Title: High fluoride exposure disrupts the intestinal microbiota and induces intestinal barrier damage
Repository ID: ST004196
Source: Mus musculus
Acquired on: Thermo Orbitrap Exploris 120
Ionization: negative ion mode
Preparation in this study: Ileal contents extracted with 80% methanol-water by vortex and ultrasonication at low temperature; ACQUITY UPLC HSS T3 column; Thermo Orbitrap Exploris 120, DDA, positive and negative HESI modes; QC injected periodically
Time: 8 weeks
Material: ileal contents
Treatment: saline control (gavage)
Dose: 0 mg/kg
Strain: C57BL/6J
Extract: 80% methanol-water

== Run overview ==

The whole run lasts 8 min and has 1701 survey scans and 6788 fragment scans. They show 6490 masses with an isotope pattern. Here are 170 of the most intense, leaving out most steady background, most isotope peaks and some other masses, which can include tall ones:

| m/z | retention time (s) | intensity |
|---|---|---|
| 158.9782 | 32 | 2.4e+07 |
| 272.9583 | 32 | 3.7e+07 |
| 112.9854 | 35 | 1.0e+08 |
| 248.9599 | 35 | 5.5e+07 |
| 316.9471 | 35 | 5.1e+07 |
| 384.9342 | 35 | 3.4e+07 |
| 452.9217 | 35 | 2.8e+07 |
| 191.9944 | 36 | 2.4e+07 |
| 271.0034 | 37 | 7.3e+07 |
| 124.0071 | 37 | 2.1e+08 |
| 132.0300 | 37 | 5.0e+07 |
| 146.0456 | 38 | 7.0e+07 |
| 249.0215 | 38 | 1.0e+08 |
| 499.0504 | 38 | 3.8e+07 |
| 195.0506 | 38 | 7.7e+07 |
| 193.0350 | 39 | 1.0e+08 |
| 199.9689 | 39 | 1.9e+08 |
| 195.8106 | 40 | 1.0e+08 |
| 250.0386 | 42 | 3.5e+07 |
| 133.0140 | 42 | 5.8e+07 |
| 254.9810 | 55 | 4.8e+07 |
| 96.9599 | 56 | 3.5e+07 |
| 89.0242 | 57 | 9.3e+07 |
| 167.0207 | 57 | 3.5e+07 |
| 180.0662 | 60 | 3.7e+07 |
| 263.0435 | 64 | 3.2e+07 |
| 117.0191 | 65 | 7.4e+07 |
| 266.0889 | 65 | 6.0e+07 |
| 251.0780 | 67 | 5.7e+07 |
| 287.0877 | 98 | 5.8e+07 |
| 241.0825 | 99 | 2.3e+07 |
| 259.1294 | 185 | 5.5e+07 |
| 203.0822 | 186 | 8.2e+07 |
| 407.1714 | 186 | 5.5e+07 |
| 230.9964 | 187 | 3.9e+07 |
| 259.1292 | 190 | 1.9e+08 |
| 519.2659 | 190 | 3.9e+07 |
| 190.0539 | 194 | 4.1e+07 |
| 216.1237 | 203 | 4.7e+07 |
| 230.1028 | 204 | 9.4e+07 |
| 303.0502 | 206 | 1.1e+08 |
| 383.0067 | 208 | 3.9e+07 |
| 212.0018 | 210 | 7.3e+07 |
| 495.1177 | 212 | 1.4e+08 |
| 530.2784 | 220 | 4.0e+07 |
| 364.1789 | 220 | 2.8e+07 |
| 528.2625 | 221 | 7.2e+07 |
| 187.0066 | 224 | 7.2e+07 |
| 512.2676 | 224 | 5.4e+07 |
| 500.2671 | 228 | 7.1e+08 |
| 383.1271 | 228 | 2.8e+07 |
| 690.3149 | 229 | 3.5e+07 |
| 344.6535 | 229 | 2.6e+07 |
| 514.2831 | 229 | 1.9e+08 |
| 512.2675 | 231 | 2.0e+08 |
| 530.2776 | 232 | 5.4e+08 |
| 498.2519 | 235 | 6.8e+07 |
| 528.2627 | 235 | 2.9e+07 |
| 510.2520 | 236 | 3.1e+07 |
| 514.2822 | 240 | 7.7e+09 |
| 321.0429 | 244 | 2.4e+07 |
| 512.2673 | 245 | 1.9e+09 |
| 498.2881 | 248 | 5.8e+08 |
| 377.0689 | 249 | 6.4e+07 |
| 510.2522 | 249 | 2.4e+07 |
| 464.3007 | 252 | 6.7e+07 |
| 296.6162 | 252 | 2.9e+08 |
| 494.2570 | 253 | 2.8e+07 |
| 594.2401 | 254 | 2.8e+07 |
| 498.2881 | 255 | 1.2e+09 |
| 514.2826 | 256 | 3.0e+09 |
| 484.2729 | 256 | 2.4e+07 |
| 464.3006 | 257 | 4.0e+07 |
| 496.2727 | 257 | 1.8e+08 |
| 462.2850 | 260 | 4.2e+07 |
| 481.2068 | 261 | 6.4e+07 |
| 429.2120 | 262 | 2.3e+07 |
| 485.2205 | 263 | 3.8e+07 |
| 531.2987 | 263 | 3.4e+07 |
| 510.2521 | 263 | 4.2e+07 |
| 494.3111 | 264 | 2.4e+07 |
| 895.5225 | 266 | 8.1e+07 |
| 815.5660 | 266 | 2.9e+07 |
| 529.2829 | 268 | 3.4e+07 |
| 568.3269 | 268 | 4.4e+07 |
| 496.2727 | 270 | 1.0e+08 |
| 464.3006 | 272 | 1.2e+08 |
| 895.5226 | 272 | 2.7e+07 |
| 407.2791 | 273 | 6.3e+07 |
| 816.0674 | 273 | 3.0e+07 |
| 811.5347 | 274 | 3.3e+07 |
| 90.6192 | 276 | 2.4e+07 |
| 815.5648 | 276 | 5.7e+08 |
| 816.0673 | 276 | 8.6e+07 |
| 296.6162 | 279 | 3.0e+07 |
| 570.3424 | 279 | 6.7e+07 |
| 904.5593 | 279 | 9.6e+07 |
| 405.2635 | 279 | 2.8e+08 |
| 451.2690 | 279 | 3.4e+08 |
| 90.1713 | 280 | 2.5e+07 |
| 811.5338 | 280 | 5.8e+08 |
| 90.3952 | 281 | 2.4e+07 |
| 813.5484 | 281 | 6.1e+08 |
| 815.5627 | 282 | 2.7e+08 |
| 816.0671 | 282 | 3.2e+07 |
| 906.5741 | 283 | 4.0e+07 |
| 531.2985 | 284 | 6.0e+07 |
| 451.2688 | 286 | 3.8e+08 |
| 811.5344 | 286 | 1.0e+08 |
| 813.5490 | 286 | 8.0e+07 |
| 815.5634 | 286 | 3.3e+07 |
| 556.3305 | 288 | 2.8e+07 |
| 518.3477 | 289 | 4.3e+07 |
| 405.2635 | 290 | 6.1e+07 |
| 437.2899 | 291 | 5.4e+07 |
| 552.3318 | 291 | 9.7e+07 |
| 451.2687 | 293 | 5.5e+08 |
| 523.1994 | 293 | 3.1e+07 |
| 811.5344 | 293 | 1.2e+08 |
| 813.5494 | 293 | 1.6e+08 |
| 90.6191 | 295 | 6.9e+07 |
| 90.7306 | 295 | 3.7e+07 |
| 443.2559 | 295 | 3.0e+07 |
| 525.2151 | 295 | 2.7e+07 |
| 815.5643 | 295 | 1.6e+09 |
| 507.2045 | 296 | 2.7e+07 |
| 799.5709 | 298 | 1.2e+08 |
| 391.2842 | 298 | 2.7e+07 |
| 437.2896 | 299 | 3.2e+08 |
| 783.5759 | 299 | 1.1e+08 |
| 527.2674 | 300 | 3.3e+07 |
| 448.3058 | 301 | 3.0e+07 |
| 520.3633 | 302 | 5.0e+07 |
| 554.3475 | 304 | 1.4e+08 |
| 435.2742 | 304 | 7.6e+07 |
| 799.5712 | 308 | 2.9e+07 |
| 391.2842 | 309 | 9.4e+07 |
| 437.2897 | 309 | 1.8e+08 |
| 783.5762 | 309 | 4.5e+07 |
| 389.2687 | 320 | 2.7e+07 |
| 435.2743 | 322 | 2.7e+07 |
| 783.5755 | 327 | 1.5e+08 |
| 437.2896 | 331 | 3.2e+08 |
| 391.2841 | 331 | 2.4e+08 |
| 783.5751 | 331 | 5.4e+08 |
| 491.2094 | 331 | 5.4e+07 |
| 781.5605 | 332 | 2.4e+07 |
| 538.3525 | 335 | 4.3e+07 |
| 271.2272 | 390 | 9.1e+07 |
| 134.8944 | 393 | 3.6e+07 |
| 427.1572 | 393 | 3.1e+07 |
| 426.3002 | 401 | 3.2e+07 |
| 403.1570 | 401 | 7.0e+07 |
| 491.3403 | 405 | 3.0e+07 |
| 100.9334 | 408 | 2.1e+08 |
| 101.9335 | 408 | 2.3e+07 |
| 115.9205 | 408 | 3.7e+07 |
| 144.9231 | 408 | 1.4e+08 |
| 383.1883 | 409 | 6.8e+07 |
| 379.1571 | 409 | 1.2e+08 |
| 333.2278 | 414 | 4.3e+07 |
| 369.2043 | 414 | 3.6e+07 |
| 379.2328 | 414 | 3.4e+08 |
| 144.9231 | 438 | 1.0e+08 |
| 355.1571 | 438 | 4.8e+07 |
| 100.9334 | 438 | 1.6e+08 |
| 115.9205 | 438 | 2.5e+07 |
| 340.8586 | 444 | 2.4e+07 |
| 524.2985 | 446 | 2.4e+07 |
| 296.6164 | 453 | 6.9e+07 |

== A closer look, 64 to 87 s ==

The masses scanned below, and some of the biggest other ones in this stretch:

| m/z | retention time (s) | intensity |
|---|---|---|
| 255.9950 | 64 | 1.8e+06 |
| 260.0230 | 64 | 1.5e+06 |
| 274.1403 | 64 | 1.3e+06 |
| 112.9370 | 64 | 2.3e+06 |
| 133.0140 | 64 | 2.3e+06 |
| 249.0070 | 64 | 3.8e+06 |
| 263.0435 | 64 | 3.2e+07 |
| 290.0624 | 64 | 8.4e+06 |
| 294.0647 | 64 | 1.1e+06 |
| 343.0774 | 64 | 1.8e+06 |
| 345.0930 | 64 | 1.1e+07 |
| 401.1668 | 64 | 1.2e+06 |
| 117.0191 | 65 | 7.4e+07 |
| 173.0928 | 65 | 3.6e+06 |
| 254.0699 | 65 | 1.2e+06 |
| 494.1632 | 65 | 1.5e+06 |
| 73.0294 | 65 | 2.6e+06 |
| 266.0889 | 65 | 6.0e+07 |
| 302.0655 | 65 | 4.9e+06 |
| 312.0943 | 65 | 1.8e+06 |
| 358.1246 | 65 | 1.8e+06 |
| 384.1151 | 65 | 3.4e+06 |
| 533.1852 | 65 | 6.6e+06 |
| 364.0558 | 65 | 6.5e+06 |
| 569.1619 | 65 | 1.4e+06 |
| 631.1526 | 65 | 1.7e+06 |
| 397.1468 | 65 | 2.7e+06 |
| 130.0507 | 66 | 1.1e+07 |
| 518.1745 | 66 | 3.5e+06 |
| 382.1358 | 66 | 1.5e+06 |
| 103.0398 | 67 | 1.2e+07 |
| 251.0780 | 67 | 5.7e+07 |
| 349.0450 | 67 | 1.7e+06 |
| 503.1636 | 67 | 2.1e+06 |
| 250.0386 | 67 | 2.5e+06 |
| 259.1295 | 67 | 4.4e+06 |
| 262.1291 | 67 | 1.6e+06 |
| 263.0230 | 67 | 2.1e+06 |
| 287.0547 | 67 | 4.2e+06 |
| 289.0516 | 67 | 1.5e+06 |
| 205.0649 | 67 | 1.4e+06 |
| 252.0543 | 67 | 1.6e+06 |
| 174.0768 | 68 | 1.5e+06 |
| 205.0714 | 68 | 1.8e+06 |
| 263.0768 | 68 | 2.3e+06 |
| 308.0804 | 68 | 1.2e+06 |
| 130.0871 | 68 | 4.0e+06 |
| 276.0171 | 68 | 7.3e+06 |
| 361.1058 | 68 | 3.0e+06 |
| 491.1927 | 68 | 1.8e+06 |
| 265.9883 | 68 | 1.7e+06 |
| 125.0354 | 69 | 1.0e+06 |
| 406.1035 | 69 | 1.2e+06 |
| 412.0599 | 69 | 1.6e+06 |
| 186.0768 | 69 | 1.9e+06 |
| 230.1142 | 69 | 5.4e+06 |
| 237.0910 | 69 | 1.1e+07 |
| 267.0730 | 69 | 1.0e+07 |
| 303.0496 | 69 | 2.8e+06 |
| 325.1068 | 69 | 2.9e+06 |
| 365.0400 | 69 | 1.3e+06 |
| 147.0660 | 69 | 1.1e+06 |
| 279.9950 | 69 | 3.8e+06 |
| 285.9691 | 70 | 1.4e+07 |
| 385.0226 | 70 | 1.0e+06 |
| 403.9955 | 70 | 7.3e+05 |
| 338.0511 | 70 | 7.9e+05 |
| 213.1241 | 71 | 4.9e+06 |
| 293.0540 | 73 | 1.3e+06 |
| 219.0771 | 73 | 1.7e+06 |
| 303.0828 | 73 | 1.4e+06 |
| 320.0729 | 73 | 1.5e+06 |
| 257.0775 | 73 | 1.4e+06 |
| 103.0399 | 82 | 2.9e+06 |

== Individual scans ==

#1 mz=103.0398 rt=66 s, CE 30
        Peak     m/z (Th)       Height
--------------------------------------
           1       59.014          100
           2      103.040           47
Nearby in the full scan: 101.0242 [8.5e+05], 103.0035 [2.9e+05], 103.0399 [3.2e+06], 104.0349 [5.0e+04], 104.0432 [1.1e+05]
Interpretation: The ion is C4H7O3-.
Fragment ions: 59.014 C2H3O2- loss of C2H4O; 103.040 precursor

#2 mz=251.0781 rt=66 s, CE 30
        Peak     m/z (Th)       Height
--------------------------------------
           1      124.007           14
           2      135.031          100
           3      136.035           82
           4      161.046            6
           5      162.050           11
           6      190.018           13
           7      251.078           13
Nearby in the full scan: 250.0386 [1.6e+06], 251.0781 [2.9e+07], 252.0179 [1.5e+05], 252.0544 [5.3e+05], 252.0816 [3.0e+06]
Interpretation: [M-H]- of C10H12N4O4; a weak lead is Deoxyinosine, O=c1[nH]cnc2c1ncn2C1CC(O)C(CO)O1 or something close to it.
Fragment ions: 135.031 C5H3N4O-; 161.046 C7H5N4O- loss of C3H6O3; 251.078 precursor
Chance of each structure for C10H12N4O4 [M-H]-: Deoxyinosine, O=c1[nH]cnc2c1ncn2C1CC(O)C(CO)O1 (0.48); 1-[4-hydroxy-5-(hydroxymethyl)oxolan-2-yl]-7H-purin-6-one, O=c1c2[nH]cnc2ncn1C1CC(O)C(CO)O1 (0.04); other (0.48)

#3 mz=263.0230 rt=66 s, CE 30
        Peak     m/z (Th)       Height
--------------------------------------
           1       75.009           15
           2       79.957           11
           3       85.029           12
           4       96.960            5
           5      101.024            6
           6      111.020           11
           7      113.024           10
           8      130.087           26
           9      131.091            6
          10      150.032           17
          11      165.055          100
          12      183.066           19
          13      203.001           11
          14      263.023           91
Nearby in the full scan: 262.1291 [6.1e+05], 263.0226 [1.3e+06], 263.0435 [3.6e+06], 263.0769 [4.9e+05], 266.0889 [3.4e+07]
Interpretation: The ion is C9H11O7S-.
Fragment ions: 75.009 C2H3O3-; 85.029 C4H5O2-; 96.960 HO4S-; 101.024 C4H5O3-; 113.024 C5H5O3-; 150.032 C8H6O3-•; 165.055 C9H9O3- loss of H2O4S; 183.066 C9H11O4- loss of SO3; 203.001 C7H7O5S- loss of C2H4O2; 263.023 precursor

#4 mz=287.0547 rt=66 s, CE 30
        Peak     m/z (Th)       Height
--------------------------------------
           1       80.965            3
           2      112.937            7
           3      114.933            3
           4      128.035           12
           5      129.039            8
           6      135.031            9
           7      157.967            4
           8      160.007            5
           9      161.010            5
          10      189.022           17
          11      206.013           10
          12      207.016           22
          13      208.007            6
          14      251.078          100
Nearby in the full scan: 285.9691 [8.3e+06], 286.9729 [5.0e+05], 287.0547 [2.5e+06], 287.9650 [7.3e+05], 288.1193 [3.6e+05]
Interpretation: Comes out with scan 2, and the two masses fit one molecule, C10H12N4O4, as [M-H]- there and [M+Cl]- here. [M+Cl]- of C10H12N4O4; a weak lead is Deoxyinosine, O=c1[nH]cnc2c1ncn2C1CC(O)C(CO)O1 or something close to it. This ion alone may not settle the call.
Fragment ions: 128.035 C5H6NO3-; 135.031 C5H3N4O-; 206.013 C9H5ClN3O-; 251.078 C10H11N4O4- loss of HCl

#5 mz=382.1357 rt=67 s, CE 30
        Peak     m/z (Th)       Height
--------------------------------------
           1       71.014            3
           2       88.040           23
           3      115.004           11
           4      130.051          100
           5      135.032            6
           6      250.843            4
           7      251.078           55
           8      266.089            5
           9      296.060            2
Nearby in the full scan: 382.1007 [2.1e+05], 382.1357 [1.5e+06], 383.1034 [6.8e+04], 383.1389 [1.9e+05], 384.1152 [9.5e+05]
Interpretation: Not annotated.

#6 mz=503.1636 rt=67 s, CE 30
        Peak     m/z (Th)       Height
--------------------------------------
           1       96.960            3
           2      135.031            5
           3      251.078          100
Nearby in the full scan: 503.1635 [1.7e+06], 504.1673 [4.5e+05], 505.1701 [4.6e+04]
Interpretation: Elutes with scan 2, and together they fit one molecule, C10H12N4O4, as [M-H]- there and [2M-H]- here. That would make the ion C20H23N8O8-.
Fragment ions: 135.031 C5H3N4O-; 251.078 C10H11N4O4-

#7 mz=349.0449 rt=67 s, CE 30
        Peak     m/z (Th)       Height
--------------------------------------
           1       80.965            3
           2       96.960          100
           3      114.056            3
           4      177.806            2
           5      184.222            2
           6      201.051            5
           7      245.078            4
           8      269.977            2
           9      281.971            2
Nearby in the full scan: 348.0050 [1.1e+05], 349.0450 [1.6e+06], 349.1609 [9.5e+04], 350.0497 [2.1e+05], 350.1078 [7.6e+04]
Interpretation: Likely inorganic or metal-containing ion.

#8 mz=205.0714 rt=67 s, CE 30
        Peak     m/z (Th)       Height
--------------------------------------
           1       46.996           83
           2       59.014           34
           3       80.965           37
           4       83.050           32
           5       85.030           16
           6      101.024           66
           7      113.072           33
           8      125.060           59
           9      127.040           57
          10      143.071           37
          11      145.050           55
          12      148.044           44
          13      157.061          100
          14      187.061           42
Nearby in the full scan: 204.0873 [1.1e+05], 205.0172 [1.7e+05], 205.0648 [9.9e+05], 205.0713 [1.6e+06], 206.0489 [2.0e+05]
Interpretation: Precursor loses H2O to 187.061, C2H4O2 to 145.050, C6H10O4 to 59.014.

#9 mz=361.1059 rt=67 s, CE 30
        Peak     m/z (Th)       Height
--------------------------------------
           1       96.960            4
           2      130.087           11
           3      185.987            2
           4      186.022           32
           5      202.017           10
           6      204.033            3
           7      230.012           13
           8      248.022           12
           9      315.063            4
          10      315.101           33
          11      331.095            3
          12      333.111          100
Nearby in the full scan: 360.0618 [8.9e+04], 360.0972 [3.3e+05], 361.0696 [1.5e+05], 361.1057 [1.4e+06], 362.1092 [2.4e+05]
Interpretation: Precursor loses CO to 333.111, CH2O2 to 315.101.

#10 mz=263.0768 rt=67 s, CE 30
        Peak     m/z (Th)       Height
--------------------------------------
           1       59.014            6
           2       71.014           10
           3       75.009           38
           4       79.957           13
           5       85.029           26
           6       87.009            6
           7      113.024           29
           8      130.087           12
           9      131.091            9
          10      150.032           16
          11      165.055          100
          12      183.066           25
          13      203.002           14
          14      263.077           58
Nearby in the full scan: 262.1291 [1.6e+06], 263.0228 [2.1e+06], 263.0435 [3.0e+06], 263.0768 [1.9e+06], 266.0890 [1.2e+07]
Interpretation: Likely formula C10H16O8 ([M-H]-, ion C10H15O8-).
Fragment ions: 59.014 C2H3O2-; 71.014 C3H3O2-; 75.009 C2H3O3-; 85.029 C4H5O2-; 87.009 C3H3O3-; 113.024 C5H5O3-; 150.032 C8H6O3-•; 165.055 C9H9O3-; 183.066 C9H11O4- loss of CH4O4; 263.077 precursor

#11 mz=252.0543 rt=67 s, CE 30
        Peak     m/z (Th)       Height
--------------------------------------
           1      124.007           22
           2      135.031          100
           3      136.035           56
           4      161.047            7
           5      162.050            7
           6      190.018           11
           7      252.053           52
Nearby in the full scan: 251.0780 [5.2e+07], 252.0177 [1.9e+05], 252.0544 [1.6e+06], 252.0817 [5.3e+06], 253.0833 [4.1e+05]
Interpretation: The ion is C8H14NO6S-. This ion alone may not settle the call. The spectrum may be mixed.

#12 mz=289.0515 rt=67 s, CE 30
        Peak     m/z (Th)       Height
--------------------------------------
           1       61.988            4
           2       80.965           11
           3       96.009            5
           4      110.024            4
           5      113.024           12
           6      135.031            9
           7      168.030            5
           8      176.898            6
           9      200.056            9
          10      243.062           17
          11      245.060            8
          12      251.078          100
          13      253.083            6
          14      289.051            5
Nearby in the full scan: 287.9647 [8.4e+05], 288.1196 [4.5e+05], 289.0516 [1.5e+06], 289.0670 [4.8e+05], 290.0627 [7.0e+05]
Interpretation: Likely Deoxyinosine, O=c1[nH]cnc2c1ncn2C1CC(O)C(CO)O1 (C10H12N4O4, [M+Cl]-). The selected precursor is its M+2 isotope peak.

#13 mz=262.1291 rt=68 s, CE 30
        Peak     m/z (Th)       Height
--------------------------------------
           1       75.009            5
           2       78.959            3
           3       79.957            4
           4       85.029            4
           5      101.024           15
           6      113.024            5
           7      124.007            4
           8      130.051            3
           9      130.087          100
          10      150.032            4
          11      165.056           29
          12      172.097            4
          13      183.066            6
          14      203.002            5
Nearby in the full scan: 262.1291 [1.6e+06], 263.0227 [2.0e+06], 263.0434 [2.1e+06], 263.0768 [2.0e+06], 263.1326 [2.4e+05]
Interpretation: Likely formula C11H21NO6 ([M-H]-, ion C11H20NO6-). Class: Carboxylic acids and derivatives.
Fragment ions: 75.009 C2H3O3-; 85.029 C4H5O2-; 101.024 C4H5O3-; 113.024 C5H5O3-; 130.087 C6H12NO2-; 165.056 C9H9O3-; 183.066 C9H11O4-
Chance of each structure for C11H21NO6 [M-H]-: CC(C)CC(NCC(=O)C(O)C(O)CO)C(=O)O (0.17); CCC(C)C(NCC(=O)C(O)C(O)CO)C(=O)O (0.05); other (0.78)

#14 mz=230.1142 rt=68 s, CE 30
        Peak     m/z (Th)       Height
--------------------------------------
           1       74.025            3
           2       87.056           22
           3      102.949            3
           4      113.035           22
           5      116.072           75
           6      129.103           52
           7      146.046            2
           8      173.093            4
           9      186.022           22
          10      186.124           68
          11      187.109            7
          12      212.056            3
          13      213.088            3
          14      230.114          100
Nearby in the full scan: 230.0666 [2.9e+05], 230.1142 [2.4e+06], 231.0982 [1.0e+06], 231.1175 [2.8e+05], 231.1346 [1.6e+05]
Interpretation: The ion is C9H16N3O4-. Class: Carboxylic acids and derivatives.
Fragment ions: 87.056 C3H7N2O-; 113.035 C4H5N2O2-; 116.072 C5H10NO2-; 129.103 C6H13N2O-; 173.093 C7H13N2O3- loss of C2H3NO; 186.124 C8H16N3O2- loss of CO2; 187.109 C8H15N2O3- loss of HNCO; 213.088 C9H13N2O4- loss of NH3; 230.114 precursor

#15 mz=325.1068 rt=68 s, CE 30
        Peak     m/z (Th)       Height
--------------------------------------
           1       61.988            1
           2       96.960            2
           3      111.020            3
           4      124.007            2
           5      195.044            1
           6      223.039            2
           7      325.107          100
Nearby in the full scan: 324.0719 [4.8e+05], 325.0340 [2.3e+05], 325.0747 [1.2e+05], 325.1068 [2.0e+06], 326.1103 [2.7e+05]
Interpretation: The ion is C11H21N2O7S-. Class: Carboxylic acids and derivatives. This scan alone may not settle the call.
Fragment ions: 96.960 HO4S-; 111.020 C4H3N2O2-; 124.007 C2H6NO3S-; 195.044 C5H11N2O4S-; 223.039 C6H11N2O5S-; 325.107 precursor

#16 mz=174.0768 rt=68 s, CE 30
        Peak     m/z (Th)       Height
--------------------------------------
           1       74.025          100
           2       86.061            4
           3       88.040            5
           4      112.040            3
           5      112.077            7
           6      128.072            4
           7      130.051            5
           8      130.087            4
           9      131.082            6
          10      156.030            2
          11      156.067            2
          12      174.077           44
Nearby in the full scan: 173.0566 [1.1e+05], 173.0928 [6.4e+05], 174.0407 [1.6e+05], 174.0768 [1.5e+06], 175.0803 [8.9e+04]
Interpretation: Likely formula C7H13NO4 ([M-H]-, ion C7H12NO4-). Class: Carboxylic acids and derivatives.
Fragment ions: 74.025 C2H4NO2-; 88.040 C3H6NO2- loss of C4H6O2; 112.077 C6H10NO- loss of CH2O3; 128.072 C6H10NO2- loss of CH2O2; 130.051 C5H8NO3- loss of C2H4O; 130.087 C6H12NO2- loss of CO2; 174.077 precursor
Chance of each structure for C7H13NO4 [M-H]-: 3-hydroxy-2-(propanoylamino)butanoic acid, CCC(=O)NC(C(=O)O)C(C)O (in silico) (0.12); 2-[(3-hydroxy-2-methylbutanoyl)amino]acetic acid, CC(O)C(C)C(=O)NCC(=O)O (in silico) (0.05); other (0.83)

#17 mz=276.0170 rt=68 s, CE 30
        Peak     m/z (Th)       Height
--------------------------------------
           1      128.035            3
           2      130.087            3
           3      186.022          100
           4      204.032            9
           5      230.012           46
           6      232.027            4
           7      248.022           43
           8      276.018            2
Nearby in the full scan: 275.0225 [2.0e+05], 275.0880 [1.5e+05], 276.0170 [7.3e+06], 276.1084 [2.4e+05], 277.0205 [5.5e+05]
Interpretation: Tentative composition C9H10NO7S-.
Fragment ions: 186.022 C7H8NO3S- loss of C2H2O4; 204.032 C7H10NO4S- loss of C2O3; 230.012 C8H8NO5S- loss of CH2O2; 232.027 C8H10NO5S- loss of CO2; 248.022 C8H10NO6S- loss of CO; 276.018 precursor

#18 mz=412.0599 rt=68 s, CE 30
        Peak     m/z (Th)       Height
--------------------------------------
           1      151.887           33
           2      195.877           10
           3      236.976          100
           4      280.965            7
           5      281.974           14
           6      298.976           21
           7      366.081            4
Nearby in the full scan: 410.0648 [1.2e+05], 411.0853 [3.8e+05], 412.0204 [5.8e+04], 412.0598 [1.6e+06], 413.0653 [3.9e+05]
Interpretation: Likely inorganic or metal-containing ion.

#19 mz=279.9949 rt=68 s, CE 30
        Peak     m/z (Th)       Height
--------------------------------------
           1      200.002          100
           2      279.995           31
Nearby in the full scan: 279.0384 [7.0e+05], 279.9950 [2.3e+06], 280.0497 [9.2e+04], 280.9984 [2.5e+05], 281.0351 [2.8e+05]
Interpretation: Likely formula C8H11NO6S2 ([M-H]-, ion C8H10NO6S2-). Class: Benzene and substituted derivatives.
Fragment ions: 200.002 C7H6NO4S- loss of CH4O2S; 279.995 precursor

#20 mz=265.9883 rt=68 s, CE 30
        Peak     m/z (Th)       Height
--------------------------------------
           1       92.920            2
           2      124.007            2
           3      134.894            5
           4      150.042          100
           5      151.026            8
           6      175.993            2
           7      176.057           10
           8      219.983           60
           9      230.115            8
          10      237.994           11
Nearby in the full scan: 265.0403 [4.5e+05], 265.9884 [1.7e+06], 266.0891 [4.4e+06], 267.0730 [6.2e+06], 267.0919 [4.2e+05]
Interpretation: Precursor loses CH2O2 to 219.983. The spectrum may be mixed.

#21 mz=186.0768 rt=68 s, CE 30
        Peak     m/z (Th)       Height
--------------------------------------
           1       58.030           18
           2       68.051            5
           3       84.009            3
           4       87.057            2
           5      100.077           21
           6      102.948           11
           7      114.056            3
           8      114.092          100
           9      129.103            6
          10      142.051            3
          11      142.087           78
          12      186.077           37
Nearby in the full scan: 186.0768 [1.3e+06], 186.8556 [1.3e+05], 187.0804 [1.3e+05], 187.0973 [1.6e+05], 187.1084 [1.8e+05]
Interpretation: Likely formula C8H13NO4 ([M-H]-, ion C8H12NO4-).
Fragment ions: 58.030 C2H4NO-; 68.051 C4H6N-; 100.077 C5H10NO- loss of C3H2O3; 114.092 C6H12NO- loss of C2O3; 142.087 C7H12NO2- loss of CO2; 186.077 precursor
Chance of each structure for C8H13NO4 [M-H]-: 3-methyl-2-(2-oxopropanoylamino)butanoic acid, CC(=O)C(=O)NC(C(=O)O)C(C)C (0.08); CCCC(NC(=O)C(C)=O)C(=O)O (in silico) (0.05); other (0.87)

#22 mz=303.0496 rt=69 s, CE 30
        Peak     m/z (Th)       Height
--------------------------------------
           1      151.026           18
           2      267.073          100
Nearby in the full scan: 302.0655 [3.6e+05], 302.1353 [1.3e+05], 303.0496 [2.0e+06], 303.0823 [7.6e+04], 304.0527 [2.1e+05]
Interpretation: The ion is C10H12ClN4O5-.
Fragment ions: 151.026 C5H3N4O2-; 267.073 C10H11N4O5- loss of HCl

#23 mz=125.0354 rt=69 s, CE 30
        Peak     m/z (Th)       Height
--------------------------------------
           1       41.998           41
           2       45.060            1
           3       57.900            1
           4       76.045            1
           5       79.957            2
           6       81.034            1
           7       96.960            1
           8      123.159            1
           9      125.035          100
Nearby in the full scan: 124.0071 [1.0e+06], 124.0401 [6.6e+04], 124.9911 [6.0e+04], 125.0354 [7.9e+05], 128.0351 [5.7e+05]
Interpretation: Likely formula C5H6N2O2 ([M-H]-, ion C5H5N2O2-).
Fragment ions: 41.998 CNO- loss of C4H5NO; 125.035 precursor
Chance of each structure for C5H6N2O2 [M-H]-: Thymine, Cc1cnc(O)nc1O (0.30); 6-methyl-1H-pyrimidine-2,4-dione, Cc1cc(=O)[nH]c(=O)[nH]1 (0.12); 4-ethenyl-5-hydroxy-1,3-dihydroimidazol-2-one, C=Cc1[nH]c(=O)[nH]c1O (0.07); other (0.51)

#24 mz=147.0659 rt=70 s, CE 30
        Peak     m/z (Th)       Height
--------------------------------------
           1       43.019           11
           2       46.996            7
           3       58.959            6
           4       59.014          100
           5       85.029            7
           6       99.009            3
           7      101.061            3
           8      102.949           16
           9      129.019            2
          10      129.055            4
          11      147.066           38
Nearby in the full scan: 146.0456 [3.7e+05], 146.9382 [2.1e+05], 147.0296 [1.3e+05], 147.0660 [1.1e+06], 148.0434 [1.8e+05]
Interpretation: Likely formula C6H12O4 ([M-H]-, ion C6H11O4-).
Fragment ions: 43.019 C2H3O-; 59.014 C2H3O2- loss of C4H8O2; 85.029 C4H5O2- loss of C2H6O2; 147.066 precursor
Chance of each structure for C6H12O4 [M-H]-: 3,5-dihydroxyhexanoic acid, CC(O)CC(O)CC(=O)O (0.36); Mevalonate, CC(O)(CCO)CC(=O)O (0.05); other (0.59)

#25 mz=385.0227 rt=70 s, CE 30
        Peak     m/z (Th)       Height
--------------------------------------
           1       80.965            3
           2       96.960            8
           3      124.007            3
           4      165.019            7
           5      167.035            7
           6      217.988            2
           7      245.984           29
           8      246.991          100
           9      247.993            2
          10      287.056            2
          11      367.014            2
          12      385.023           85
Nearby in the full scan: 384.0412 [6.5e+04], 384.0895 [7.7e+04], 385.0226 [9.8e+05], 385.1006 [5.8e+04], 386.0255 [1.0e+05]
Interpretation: Likely formula C15H14O10S ([M-H]-, ion C15H13O10S-).
Fragment ions: 96.960 HO4S-; 165.019 C8H5O4-; 167.035 C8H7O4-; 245.984 C8H6O7S-•; 246.991 C8H7O7S-; 385.023 precursor
Chance of each structure for C15H14O10S [M-H]-: O=S(=O)(O)OC1Cc2cc(O)cc(O)c2OC1c1cc(O)c(O)c(O)c1 (0.13); O=S(=O)(O)Oc1c(O)cc(C2Oc3cc(O)cc(O)c3CC2O)cc1O (0.07); O=S(=O)(O)OC1Cc2c(O)cc(O)cc2OC1c1cc(O)c(O)c(O)c1 (in silico) (0.05); other (0.75)

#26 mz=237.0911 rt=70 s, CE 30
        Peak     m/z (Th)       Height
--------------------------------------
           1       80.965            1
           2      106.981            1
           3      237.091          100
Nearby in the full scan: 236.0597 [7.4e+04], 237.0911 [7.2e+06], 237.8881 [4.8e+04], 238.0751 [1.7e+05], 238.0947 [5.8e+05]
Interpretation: Likely formula C8H18N2O4S ([M-H]-, ion C8H17N2O4S-).
Fragment ions: 80.965 HO3S-; 106.981 C2H3O3S-; 237.091 precursor

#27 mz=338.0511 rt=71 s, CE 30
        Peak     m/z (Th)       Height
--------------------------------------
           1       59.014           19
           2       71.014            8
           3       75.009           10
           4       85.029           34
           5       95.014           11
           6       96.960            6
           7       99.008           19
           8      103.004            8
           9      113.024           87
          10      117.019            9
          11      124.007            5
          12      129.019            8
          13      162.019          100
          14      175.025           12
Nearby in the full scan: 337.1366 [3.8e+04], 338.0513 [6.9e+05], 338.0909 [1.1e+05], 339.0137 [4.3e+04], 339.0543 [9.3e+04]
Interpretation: Likely formula C14H13NO9 ([M-H]-, ion C14H12NO9-). Class: Organooxygen compounds.
Fragment ions: 59.014 C2H3O2-; 71.014 C3H3O2-; 75.009 C2H3O3-; 85.029 C4H5O2-; 95.014 C5H3O2-; 99.008 C4H3O3-; 103.004 C3H3O4-; 113.024 C5H5O3-; 117.019 C4H5O4-; 129.019 C5H5O4-; 175.025 C6H7O6-

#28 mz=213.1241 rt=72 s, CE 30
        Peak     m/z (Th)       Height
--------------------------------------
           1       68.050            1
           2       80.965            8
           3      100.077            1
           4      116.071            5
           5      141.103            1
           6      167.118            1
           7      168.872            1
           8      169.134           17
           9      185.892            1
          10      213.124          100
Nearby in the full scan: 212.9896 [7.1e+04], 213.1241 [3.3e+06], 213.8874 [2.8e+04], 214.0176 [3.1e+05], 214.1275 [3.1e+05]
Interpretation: The ion is C10H17N2O3-. Class: Carboxylic acids and derivatives.
Fragment ions: 116.071 C5H10NO2- loss of C5H7NO; 141.103 C7H13N2O- loss of C3H4O2; 167.118 C9H15N2O- loss of CH2O2; 169.134 C9H17N2O- loss of CO2; 213.124 precursor

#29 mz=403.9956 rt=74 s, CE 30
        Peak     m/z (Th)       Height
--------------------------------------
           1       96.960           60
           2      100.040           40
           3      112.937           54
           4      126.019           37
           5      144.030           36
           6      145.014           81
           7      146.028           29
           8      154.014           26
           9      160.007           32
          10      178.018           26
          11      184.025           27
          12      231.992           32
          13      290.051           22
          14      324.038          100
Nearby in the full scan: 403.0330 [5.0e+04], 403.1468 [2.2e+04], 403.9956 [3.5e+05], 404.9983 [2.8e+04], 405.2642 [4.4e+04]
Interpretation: Ranked ion formulas (unconfirmed): C10H14NO12S2- 0.08. Precursor loses SO3 to 324.038.

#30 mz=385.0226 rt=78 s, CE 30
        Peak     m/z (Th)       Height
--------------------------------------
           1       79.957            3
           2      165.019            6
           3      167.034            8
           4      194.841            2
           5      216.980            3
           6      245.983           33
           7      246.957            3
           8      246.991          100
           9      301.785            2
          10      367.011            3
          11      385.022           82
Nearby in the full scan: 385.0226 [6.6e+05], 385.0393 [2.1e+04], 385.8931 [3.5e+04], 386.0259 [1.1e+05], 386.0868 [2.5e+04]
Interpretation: Likely formula C15H14O10S ([M-H]-, ion C15H13O10S-).
Fragment ions: 165.019 C8H5O4-; 167.034 C8H7O4-; 245.983 C8H6O7S-•; 246.991 C8H7O7S-; 385.022 precursor
Chance of each structure for C15H14O10S [M-H]-: O=S(=O)(O)OC1Cc2cc(O)cc(O)c2OC1c1cc(O)c(O)c(O)c1 (0.13); O=S(=O)(O)Oc1c(O)cc(C2Oc3cc(O)cc(O)c3CC2O)cc1O (0.07); O=S(=O)(O)OC1Cc2c(O)cc(O)cc2OC1c1cc(O)c(O)c(O)c1 (in silico) (0.05); other (0.75)

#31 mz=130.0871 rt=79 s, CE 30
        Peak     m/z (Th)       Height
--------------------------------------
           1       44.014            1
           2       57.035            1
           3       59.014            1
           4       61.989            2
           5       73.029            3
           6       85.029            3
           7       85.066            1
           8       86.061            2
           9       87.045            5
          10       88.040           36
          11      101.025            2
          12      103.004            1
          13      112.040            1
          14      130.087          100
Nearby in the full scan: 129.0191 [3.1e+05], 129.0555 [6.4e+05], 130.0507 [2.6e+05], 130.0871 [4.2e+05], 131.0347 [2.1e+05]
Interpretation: The ion is C6H12NO2-. Class: Carboxylic acids and derivatives. Possibly formed in the source.
Fragment ions: 73.029 C3H5O2- loss of C3H7N; 85.029 C4H5O2- loss of C2H7N; 85.066 C5H9O- loss of CH3NO; 86.061 C4H8NO- loss of C2H4O; 87.045 C4H7O2- loss of C2H5N; 88.040 C3H6NO2- loss of C3H6; 130.087 precursor

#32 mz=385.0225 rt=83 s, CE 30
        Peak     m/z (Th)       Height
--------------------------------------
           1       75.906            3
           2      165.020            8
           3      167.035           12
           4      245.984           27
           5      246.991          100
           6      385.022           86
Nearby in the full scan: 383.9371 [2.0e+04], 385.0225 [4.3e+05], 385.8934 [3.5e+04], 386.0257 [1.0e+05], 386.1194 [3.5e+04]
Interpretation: Likely formula C15H14O10S ([M-H]-, ion C15H13O10S-).
Fragment ions: 165.020 C8H5O4-; 167.035 C8H7O4-; 245.984 C8H6O7S-•; 246.991 C8H7O7S-; 385.022 precursor
Chance of each structure for C15H14O10S [M-H]-: O=S(=O)(O)OC1Cc2cc(O)cc(O)c2OC1c1cc(O)c(O)c(O)c1 (0.13); O=S(=O)(O)Oc1c(O)cc(C2Oc3cc(O)cc(O)c3CC2O)cc1O (0.07); O=S(=O)(O)OC1Cc2c(O)cc(O)cc2OC1c1cc(O)c(O)c(O)c1 (in silico) (0.05); other (0.75)

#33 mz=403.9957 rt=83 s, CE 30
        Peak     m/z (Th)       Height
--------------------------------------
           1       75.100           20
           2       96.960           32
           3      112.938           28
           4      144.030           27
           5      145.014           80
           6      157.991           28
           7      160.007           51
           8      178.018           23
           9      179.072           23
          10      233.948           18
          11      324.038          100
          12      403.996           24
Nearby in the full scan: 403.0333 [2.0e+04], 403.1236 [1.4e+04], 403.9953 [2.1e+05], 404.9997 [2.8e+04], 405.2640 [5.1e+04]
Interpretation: Precursor loses SO3 to 324.038.

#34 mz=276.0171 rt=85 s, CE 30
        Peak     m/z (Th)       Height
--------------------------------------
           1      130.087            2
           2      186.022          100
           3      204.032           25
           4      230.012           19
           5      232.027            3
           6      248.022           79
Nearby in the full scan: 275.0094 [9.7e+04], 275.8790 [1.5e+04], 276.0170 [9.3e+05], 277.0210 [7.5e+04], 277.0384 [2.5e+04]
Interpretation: Tentative composition C9H10NO7S-.
Fragment ions: 186.022 C7H8NO3S- loss of C2H2O4; 204.032 C7H10NO4S- loss of C2O3; 230.012 C8H8NO5S- loss of CH2O2; 248.022 C8H10NO6S- loss of CO

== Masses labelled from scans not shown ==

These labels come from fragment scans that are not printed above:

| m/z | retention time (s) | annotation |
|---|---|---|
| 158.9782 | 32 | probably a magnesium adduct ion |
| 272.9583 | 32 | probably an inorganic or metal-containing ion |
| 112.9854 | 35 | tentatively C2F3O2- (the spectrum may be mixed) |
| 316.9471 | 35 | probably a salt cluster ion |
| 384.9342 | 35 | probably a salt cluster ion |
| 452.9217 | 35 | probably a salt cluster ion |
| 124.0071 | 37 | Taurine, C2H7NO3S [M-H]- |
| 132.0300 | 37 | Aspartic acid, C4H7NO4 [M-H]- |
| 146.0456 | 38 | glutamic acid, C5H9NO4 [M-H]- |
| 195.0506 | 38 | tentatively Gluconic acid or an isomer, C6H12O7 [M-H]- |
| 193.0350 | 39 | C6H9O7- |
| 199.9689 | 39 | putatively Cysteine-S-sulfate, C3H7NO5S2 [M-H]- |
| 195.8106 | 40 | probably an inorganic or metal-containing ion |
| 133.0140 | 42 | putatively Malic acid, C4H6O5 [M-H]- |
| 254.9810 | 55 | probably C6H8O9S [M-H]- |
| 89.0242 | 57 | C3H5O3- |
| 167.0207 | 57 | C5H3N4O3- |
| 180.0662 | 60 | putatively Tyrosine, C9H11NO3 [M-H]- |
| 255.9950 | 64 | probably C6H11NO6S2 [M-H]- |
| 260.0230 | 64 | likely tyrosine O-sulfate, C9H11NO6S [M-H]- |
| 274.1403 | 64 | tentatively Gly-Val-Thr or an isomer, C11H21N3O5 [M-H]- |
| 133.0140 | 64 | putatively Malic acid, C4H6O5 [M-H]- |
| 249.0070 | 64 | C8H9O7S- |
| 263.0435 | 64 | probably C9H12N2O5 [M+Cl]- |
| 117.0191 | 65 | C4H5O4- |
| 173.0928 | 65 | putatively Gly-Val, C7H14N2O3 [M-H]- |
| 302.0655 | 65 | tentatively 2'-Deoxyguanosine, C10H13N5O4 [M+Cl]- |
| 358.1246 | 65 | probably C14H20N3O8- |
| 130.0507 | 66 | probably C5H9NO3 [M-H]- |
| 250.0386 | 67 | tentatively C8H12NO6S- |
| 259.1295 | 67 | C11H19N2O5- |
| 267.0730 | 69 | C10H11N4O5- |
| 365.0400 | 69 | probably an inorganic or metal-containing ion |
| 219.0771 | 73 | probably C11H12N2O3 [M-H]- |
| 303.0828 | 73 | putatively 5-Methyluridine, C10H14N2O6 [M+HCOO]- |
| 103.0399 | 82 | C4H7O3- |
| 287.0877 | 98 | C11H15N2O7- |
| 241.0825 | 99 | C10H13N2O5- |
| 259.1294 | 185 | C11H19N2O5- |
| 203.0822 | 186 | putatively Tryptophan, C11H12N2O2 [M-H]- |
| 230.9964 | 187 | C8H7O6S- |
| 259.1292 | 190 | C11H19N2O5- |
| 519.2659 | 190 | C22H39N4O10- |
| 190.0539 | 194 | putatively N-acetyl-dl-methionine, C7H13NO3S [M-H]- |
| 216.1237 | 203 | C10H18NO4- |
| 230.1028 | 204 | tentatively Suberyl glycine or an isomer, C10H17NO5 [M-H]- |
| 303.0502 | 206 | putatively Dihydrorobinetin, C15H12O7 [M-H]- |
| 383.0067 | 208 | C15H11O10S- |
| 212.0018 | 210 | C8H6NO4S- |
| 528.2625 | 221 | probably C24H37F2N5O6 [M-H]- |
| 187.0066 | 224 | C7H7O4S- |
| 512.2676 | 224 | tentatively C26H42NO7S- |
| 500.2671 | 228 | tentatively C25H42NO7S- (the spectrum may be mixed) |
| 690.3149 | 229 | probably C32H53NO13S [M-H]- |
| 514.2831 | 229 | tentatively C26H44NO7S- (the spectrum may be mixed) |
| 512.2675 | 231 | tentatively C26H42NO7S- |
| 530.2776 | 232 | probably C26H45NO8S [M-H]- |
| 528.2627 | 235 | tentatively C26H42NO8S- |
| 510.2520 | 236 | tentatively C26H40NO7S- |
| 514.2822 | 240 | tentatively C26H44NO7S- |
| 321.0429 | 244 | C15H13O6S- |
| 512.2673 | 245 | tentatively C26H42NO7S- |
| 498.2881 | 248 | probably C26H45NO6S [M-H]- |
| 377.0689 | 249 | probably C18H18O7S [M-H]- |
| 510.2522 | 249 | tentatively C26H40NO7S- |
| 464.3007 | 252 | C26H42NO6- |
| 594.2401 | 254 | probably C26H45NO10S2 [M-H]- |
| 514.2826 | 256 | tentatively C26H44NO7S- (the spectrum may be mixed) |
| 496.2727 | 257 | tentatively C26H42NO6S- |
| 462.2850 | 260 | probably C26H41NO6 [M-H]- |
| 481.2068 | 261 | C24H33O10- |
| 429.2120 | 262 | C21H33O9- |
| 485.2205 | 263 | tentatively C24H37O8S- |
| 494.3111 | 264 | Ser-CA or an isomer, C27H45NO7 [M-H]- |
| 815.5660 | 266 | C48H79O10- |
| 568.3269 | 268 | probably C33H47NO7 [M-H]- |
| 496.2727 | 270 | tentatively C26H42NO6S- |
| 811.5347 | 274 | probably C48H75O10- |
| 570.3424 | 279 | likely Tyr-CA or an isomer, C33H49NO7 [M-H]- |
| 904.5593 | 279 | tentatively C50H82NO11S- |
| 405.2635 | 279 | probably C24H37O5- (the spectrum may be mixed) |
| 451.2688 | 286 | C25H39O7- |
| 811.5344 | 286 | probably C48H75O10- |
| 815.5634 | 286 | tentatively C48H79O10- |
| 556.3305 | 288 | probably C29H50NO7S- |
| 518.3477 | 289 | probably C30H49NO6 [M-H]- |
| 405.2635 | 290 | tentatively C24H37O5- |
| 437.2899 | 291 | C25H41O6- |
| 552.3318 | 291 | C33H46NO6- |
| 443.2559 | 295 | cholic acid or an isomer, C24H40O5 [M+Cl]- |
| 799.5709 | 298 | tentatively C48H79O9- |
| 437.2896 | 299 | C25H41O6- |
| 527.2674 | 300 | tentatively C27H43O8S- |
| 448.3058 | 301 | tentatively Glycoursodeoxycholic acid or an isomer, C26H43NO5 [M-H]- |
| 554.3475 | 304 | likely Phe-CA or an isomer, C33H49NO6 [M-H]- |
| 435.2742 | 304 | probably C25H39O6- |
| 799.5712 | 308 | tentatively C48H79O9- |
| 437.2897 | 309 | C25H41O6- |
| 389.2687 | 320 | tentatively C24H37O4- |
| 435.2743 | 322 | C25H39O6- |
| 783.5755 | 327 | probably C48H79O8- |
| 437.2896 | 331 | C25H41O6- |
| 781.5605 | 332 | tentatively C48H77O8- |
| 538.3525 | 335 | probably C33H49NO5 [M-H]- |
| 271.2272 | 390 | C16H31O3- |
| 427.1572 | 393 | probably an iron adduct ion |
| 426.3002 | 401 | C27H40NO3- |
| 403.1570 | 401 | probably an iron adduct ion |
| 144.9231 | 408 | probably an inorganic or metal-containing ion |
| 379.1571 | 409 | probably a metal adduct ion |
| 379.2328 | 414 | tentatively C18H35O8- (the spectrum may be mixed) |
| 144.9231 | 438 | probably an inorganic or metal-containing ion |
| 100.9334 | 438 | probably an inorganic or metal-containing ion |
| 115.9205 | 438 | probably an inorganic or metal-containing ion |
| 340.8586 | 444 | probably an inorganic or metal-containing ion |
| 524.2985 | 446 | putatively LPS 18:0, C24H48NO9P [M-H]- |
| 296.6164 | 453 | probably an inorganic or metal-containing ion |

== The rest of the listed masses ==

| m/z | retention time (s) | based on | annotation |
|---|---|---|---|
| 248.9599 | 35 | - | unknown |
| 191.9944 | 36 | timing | probably [M-H+HCOONa]- of the molecule that gives 124.0071 (Taurine) |
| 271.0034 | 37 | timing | probably [2M+Na-2H]- of the molecule that gives 124.0071 (Taurine) |
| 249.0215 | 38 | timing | probably [2M-H]- of the molecule that gives 124.0071 (Taurine) |
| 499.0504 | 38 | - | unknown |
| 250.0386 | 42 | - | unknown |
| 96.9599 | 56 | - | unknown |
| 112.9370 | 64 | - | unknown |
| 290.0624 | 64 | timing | probably [M+NO3]- of the molecule that gives 263.0435 (C9H12N2O5) |
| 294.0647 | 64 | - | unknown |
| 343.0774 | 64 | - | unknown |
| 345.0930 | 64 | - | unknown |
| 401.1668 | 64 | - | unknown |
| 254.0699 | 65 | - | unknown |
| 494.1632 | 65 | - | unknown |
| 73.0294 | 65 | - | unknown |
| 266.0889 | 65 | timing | probably [M-H]- of the molecule that gives 302.0655 (tentatively 2'-Deoxyguanosine) |
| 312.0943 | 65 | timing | probably [M+HCOO]- of the molecule that gives 302.0655 (tentatively 2'-Deoxyguanosine) |
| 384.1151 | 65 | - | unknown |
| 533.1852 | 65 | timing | probably [2M-H]- of the molecule that gives 302.0655 (tentatively 2'-Deoxyguanosine) |
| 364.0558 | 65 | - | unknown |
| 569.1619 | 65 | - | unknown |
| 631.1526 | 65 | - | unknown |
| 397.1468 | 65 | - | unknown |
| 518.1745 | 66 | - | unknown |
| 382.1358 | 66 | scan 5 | unknown |
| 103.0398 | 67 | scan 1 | C4H7O3- |
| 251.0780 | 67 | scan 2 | tentatively Deoxyinosine or an isomer, C10H12N4O4 [M-H]- |
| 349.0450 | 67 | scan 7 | probably an inorganic or metal-containing ion |
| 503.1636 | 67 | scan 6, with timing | probably [2M-H]- of the molecule that gives 251.0780 (tentatively Deoxyinosine or an isomer) |
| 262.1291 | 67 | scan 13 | probably C11H21NO6 [M-H]- |
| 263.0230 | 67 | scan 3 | C9H11O7S- |
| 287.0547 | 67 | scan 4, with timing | probably [M+Cl]- of the molecule that gives 251.0780 (tentatively Deoxyinosine or an isomer) |
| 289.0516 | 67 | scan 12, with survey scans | probably an isotope peak of 287.0547 |
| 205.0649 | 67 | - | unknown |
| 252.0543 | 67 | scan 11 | probably C8H14NO6S- (the spectrum may be mixed) |
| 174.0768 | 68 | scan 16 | probably C7H13NO4 [M-H]- |
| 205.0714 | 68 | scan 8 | unknown |
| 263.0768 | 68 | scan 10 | probably C10H16O8 [M-H]- |
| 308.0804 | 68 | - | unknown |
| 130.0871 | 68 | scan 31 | C6H12NO2- |
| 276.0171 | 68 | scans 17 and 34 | tentatively C9H10NO7S- |
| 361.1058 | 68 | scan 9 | unknown |
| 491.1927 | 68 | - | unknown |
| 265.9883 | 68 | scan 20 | unknown |
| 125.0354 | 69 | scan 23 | probably C5H6N2O2 [M-H]- |
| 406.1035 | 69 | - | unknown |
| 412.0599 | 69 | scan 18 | probably an inorganic or metal-containing ion |
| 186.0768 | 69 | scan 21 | probably C8H13NO4 [M-H]- |
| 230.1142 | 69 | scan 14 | C9H16N3O4- |
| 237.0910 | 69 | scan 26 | probably C8H18N2O4S [M-H]- |
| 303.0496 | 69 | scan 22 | C10H12ClN4O5- |
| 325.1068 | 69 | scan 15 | probably C11H21N2O7S- |
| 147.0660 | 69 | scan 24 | probably C6H12O4 [M-H]- |
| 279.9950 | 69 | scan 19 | probably C8H11NO6S2 [M-H]- |
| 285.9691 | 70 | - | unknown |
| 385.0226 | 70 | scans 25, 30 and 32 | probably C15H14O10S [M-H]- |
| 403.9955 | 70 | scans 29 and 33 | unknown |
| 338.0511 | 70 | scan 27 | probably C14H13NO9 [M-H]- |
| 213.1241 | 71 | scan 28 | C10H17N2O3- |
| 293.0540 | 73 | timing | probably [M+Cl]- of the molecule that gives 303.0828 (putatively 5-Methyluridine) |
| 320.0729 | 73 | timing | probably [M+NO3]- of the molecule that gives 303.0828 (putatively 5-Methyluridine) |
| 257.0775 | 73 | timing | probably [M-H]- of the molecule that gives 303.0828 (putatively 5-Methyluridine) |
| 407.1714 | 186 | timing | probably [2M-H]- of the molecule that gives 203.0822 (putatively Tryptophan) |
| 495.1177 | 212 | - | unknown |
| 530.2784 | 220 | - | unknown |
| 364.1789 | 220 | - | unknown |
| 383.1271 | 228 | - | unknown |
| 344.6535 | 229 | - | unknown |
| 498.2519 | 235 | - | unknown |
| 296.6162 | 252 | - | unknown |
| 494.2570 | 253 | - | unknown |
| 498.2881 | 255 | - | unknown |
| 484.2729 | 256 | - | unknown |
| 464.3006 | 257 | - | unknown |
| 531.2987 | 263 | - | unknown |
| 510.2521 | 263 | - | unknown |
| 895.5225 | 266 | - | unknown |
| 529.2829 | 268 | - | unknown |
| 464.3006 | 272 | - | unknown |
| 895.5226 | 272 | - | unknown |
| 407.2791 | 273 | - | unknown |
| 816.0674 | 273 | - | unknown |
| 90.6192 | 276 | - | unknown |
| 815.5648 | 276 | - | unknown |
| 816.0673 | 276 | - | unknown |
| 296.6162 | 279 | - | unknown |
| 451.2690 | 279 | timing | probably [M+HCOO]- of the molecule that gives 405.2635 (C24H38O5) |
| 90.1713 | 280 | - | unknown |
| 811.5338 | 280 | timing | probably [2M-H]- of the molecule that gives 405.2635 (C24H38O5) |
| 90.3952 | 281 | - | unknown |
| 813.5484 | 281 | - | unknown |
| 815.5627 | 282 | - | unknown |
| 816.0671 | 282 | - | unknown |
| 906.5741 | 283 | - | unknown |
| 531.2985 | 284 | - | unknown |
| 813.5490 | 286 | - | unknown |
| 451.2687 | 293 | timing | probably [M+HCOO]- of the molecule that gives 405.2635 (tentatively C24H38O5) |
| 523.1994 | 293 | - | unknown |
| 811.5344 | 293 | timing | probably [2M-H]- of the molecule that gives 405.2635 (tentatively C24H38O5) |
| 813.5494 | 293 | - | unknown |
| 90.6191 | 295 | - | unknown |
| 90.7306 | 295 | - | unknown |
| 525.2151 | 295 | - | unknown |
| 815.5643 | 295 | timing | probably [2M-H]- of the molecule that gives 443.2559 (cholic acid or an isomer) |
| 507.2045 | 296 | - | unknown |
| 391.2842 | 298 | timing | probably [M-H]- of the molecule that gives 437.2896 (C24H40O4) |
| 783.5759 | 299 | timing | probably [2M-H]- of the molecule that gives 437.2896 (C24H40O4) |
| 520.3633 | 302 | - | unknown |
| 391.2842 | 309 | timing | probably [M-H]- of the molecule that gives 437.2897 (C24H40O4) |
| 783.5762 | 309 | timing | probably [2M-H]- of the molecule that gives 437.2897 (C24H40O4) |
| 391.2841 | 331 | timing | probably [M-H]- of the molecule that gives 437.2896 (C24H40O4) |
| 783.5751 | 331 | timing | probably [2M-H]- of the molecule that gives 437.2896 (C24H40O4) |
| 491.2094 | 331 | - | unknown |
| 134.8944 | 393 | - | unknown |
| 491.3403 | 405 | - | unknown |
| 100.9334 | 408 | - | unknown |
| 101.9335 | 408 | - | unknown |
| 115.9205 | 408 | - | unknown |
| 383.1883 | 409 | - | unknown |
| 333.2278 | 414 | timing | probably [M-H]- of the molecule that gives 379.2328 (tentatively C17H34O6) |
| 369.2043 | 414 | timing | probably [M+Cl]- of the molecule that gives 379.2328 (tentatively C17H34O6) |
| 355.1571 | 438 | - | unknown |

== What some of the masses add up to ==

- At 37 s, 4 masses probably come from one molecule, Taurine (C2H7NO3S): 124.0071 [M-H]-, 191.9944 [M-H+HCOONa]-, 249.0215 [2M-H]- and 271.0034 [2M+Na-2H]-.
- At 64 s, 2 masses probably come from one molecule, C9H12N2O5: 263.0435 [M+Cl]- and 290.0624 [M+NO3]-.
- At 65 s, 4 masses probably come from one molecule, tentatively 2'-Deoxyguanosine (C10H13N5O4): 302.0655 [M+Cl]-, 266.0889 [M-H]-, 312.0943 [M+HCOO]- and 533.1852 [2M-H]-.
- At 67 s, 3 masses probably come from one molecule, tentatively Deoxyinosine or an isomer (C10H12N4O4): 251.0780 [M-H]-, 287.0547 [M+Cl]- and 503.1636 [2M-H]-.
- At 73 s, 4 masses probably come from one molecule, putatively 5-Methyluridine (C10H14N2O6): 303.0828 [M+HCOO]-, 257.0775 [M-H]-, 293.0540 [M+Cl]- and 320.0729 [M+NO3]-.
- At 186 s, 2 masses probably come from one molecule, putatively Tryptophan (C11H12N2O2): 203.0822 [M-H]- and 407.1714 [2M-H]-.
- At 279 s, 3 masses probably come from one molecule, C24H38O5: 405.2635 [M-H]-, 451.2690 [M+HCOO]- and 811.5338 [2M-H]-.
- At 290 s, 3 masses probably come from one molecule, C24H38O5: 405.2635 [M-H]-, 451.2687 [M+HCOO]- and 811.5344 [2M-H]-.
- At 295 s, 2 masses probably come from one molecule, cholic acid or an isomer (C24H40O5): 443.2559 [M+Cl]- and 815.5643 [2M-H]-.
- At 299 s, 3 masses probably come from one molecule, C24H40O4: 437.2896 [M+HCOO]-, 391.2842 [M-H]- and 783.5759 [2M-H]-.
- At 309 s, 3 masses probably come from one molecule, C24H40O4: 437.2897 [M+HCOO]-, 391.2842 [M-H]- and 783.5762 [2M-H]-.
- At 331 s, 3 masses probably come from one molecule, C24H40O4: 437.2896 [M+HCOO]-, 391.2841 [M-H]- and 783.5751 [2M-H]-.
- At 414 s, 3 masses probably come from one molecule, C17H34O6: 379.2328 [M+HCOO]-, 333.2278 [M-H]- and 369.2043 [M+Cl]-.